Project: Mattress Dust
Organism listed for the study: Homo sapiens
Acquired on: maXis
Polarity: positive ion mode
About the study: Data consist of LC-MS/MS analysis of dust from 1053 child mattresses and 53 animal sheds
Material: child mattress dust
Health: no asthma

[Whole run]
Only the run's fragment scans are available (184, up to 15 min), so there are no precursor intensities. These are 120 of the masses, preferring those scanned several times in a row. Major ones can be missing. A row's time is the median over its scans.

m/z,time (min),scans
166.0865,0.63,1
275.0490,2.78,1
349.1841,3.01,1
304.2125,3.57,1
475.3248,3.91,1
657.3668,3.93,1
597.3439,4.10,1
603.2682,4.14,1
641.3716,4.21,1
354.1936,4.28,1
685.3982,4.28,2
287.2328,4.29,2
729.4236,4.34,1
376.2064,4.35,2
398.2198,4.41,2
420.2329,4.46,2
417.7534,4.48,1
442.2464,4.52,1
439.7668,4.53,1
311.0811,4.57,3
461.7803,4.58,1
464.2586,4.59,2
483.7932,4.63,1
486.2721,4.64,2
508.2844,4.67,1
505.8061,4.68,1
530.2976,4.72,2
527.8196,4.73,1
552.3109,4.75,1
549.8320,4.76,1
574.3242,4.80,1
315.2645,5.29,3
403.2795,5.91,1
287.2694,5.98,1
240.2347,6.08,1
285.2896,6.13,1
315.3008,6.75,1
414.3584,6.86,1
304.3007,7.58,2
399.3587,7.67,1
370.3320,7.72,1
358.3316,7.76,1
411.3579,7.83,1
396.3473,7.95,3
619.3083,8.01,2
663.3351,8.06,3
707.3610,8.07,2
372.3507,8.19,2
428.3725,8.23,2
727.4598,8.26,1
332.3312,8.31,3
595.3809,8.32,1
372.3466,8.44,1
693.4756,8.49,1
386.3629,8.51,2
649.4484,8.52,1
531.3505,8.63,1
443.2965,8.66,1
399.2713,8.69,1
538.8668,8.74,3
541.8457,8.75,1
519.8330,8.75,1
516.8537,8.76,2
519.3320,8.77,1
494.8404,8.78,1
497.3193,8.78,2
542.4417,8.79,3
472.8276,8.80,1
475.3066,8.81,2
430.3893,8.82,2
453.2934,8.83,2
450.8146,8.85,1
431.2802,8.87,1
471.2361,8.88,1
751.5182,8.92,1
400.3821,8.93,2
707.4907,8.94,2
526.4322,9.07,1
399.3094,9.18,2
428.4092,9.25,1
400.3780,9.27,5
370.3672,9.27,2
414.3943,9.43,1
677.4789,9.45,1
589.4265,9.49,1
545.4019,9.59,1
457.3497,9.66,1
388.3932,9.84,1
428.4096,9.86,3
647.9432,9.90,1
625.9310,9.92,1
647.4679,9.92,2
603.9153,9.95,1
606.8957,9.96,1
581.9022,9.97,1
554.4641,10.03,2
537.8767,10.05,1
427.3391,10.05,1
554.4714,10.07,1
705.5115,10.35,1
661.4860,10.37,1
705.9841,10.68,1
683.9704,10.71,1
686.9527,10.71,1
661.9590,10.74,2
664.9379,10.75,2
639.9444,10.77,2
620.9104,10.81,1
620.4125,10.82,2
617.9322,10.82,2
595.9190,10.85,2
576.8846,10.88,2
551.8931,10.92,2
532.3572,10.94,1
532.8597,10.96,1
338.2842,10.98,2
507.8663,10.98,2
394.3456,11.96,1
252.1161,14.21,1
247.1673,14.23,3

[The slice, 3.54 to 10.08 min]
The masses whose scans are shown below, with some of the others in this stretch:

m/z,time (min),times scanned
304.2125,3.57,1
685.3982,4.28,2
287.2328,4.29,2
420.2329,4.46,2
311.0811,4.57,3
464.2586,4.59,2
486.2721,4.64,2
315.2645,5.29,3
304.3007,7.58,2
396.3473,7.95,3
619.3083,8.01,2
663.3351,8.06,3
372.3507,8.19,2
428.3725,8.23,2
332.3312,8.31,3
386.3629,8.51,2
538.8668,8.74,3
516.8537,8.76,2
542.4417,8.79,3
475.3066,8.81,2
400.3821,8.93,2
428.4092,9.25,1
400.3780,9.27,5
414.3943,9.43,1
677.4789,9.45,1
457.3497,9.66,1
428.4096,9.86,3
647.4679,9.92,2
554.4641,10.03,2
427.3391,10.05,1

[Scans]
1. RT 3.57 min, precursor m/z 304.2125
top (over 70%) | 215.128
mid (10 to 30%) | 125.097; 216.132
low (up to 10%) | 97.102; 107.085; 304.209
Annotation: Ion C15H30NO5+, likely [M]+ of C15H30NO5; structure open. Estimated probability 0.79.
Assigned peaks: m/z 97.102 C7H13+ | m/z 125.097 C8H13O+ loss of C7H17NO4 | m/z 215.128 C11H19O4+ loss of C4H11NO | m/z 304.209 C15H30NO5+ (precursor)
Chance of each structure for C15H30NO5 [M]+: C[N+](C)(CCO)CCOC(=O)CCCCCCCC(=O)O (in silico), p=18% | none of these, p=82%

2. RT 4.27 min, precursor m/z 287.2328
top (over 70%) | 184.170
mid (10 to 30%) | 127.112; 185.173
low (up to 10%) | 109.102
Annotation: Likely carboxymethyl-dimethyl-[3-(octanoylamino)propyl]azanium, CCCCCCCC(=O)NCCC[N+](C)(C)CC(=O)[O-] (C15H30N2O3, [M+H]+). Estimated probability 0.82.
Assigned peaks: m/z 127.112 C8H15O+ (*C(=O)CCCCCCC) | m/z 184.170 C11H22NO+ (*CCCNC(=O)CCCCCCC)
Chance of each structure for C15H30N2O3 [M+H]+: carboxymethyl-dimethyl-[3-(octanoylamino)propyl]azanium, CCCCCCCC(=O)NCCC[N+](C)(C)CC(=O)[O-], p=82% | none of these, p=18%

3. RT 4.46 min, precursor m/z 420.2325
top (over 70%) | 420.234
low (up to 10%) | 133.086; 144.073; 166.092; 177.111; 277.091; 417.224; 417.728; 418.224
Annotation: Ion formula probably C18H36NaO9+. What was isolated is the M+1 isotope of that ion.

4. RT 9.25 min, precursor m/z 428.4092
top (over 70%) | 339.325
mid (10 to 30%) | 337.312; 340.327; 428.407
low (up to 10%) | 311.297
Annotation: Ion C26H54NO3+, likely [M]+ of C26H54NO3; structure open. Estimated probability 0.81.
Assigned peaks: m/z 311.297 C20H39O2+ loss of C6H15NO | m/z 339.325 C22H43O2+ loss of C4H11NO | m/z 428.407 C26H54NO3+ (precursor)
Chance of each structure for C26H54NO3 [M]+: CCCCCCCCCCCCCCCCCCCC(=O)OCC[N+](C)(C)CCO (in silico), p=17% | none of these, p=83%

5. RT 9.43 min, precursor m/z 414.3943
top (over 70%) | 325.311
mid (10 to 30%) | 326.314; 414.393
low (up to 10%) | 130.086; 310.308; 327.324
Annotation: Ion C25H52NO3+, likely [M]+ of C25H52NO3; structure open. Estimated probability 0.83.
Assigned peaks: m/z 130.086 C6H12NO2+ | m/z 310.308 C20H40NO+ loss of C5H12O2 | m/z 325.311 C21H41O2+ loss of C4H11NO | m/z 327.324 C21H43O2+ loss of C4H9NO | m/z 414.393 C25H52NO3+ (precursor)
Chance of each structure for C25H52NO3 [M]+: CCCCCCCCCCCCCCCCCC(=O)OCCC[N+](C)(C)CCO (in silico), p=11% | none of these, p=89%

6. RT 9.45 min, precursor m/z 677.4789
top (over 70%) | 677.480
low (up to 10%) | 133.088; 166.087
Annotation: Tentatively CCCCCCCCCCCCCCOCCOCCOCCOCCOCCOCCOCCOCCOCCOCCO or a related isomer (C34H70O11, [M+Na]+). Estimated probability 0.51. Likely class: Organooxygen compounds. Another ion of the same compound would help confirm this.

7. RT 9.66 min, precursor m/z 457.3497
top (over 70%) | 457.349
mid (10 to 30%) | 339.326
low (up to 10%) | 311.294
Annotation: Ion C24H50NaO6+, likely [M+Na]+ of C24H50O6; structure open. Estimated probability 0.90. Likely class: Organooxygen compounds. Another ion of the same compound would help confirm this.
Assigned peaks: m/z 311.294 C20H39O2+ | m/z 339.326 C22H43O2+ | m/z 457.349 C24H50NaO6+ (precursor)

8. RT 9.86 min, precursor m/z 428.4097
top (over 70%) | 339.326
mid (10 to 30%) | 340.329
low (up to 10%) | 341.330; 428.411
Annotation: Ion C26H54NO3+, likely [M]+ of C26H54NO3; structure open. Estimated probability 0.81.
Assigned peaks: m/z 339.326 C22H43O2+ loss of C4H11NO | m/z 428.411 C26H54NO3+ (precursor)
Chance of each structure for C26H54NO3 [M]+: CCCCCCCCCCCCCCCCCCCC(=O)OCC[N+](C)(C)CCO (in silico), p=17% | none of these, p=83%

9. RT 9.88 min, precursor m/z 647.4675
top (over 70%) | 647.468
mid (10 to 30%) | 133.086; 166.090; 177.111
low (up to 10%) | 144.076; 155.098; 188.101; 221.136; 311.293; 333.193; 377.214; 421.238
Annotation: Ion C33H68NaO10+, likely [M+Na]+ of C33H68O10; structure open. Estimated probability 0.76.
Assigned peaks: m/z 221.136 C10H21O5+ | m/z 311.293 C20H39O2+ | m/z 333.193 C16H29O7+ | m/z 377.214 C16H34NaO8+ | m/z 421.238 C18H38NaO9+ | m/z 647.468 C33H68NaO10+ (precursor)
Chance of each structure for C33H68O10 [M+Na]+: CCCCCCCCCCCCCCCOCCOCCOCCOCCOCCOCCOCCOCCOCCO, p=39% | CCCCCCCCCCCCCOCCOCCOCCOCCOCCOCCOCCOCCOCCOCC, p=12% | CCCCCCCCCCCCOCC(C)OCC(C)OCC(C)OCCOCCOCCOCCOCCOCCO, p=5% | none of these, p=44%

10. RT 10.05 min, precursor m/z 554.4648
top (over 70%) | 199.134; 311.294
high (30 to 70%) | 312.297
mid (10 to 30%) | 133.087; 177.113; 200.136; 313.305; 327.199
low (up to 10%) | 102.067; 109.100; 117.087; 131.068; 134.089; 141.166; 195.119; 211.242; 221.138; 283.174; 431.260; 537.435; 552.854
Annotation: Ion formula C29H64NO8+; adduct and structure open. This scan alone may not settle the call.

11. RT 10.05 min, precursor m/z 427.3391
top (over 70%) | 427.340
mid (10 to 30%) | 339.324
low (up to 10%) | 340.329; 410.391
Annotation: Tentatively 2-[2-[2-(2-pentadecoxyethoxy)ethoxy]ethoxy]ethanol, CCCCCCCCCCCCCCCOCCOCCOCCOCCO or a related isomer (C23H48O5, [M+Na]+). Estimated probability 0.64. Likely class: Organooxygen compounds. Another ion of the same compound would help confirm this.
Assigned peaks: m/z 339.324 C22H43O2+ | m/z 427.340 C23H48NaO5+ (precursor)

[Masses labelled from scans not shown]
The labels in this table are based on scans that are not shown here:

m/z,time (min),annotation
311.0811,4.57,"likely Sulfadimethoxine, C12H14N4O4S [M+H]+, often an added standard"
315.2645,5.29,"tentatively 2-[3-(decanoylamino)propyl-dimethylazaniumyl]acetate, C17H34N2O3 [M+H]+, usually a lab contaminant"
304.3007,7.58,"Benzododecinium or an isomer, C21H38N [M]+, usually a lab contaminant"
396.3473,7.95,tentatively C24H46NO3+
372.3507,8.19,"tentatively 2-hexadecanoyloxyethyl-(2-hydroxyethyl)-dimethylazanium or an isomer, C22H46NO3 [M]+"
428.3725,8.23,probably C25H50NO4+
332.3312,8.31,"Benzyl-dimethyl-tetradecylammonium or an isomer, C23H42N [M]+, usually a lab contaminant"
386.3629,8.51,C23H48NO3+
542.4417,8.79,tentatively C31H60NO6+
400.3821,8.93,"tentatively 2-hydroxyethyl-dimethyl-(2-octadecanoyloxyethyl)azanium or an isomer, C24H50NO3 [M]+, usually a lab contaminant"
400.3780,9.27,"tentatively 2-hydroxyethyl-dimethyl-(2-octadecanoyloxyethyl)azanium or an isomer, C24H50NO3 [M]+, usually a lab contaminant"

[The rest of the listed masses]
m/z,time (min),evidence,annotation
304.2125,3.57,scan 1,probably C15H30NO5 [M]+
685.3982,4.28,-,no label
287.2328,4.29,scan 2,"likely carboxymethyl-dimethyl-[3-(octanoylamino)propyl]azanium, C15H30N2O3 [M+H]+, usually a lab contaminant"
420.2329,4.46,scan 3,"perhaps an isotope peak of C18H36NaO9+, in a PEG-type series, so probably a contaminant"
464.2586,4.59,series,"probably an ethoxylated polymer, in a series 44.026 Da apart in neutral mass"
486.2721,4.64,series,"probably an ethoxylated polymer, in a series 44.026 Da apart in neutral mass"
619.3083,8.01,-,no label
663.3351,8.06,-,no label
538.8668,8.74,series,"probably an ethoxylated polymer, in a series 44.026 Da apart in neutral mass"
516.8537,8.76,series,"probably an ethoxylated polymer, in a series 44.026 Da apart in neutral mass"
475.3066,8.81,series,"probably an ethoxylated polymer, in a series 44.026 Da apart in neutral mass"
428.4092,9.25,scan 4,probably C26H54NO3 [M]+
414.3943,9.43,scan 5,probably C25H52NO3 [M]+
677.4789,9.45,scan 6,"tentatively CCCCCCCCCCCCCCOCCOCCOCCOCCOCCOCCOCCOCCOCCOCCO or an isomer, C34H70O11 [M+Na]+, usually a lab contaminant"
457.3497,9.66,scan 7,probably C24H50O6 [M+Na]+
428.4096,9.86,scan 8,probably C26H54NO3 [M]+
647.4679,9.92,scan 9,probably C33H68O10 [M+Na]+
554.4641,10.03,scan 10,probably C29H64NO8+
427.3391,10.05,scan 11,"tentatively 2-[2-[2-(2-pentadecoxyethoxy)ethoxy]ethoxy]ethanol or an isomer, C23H48O5 [M+Na]+, usually a lab contaminant"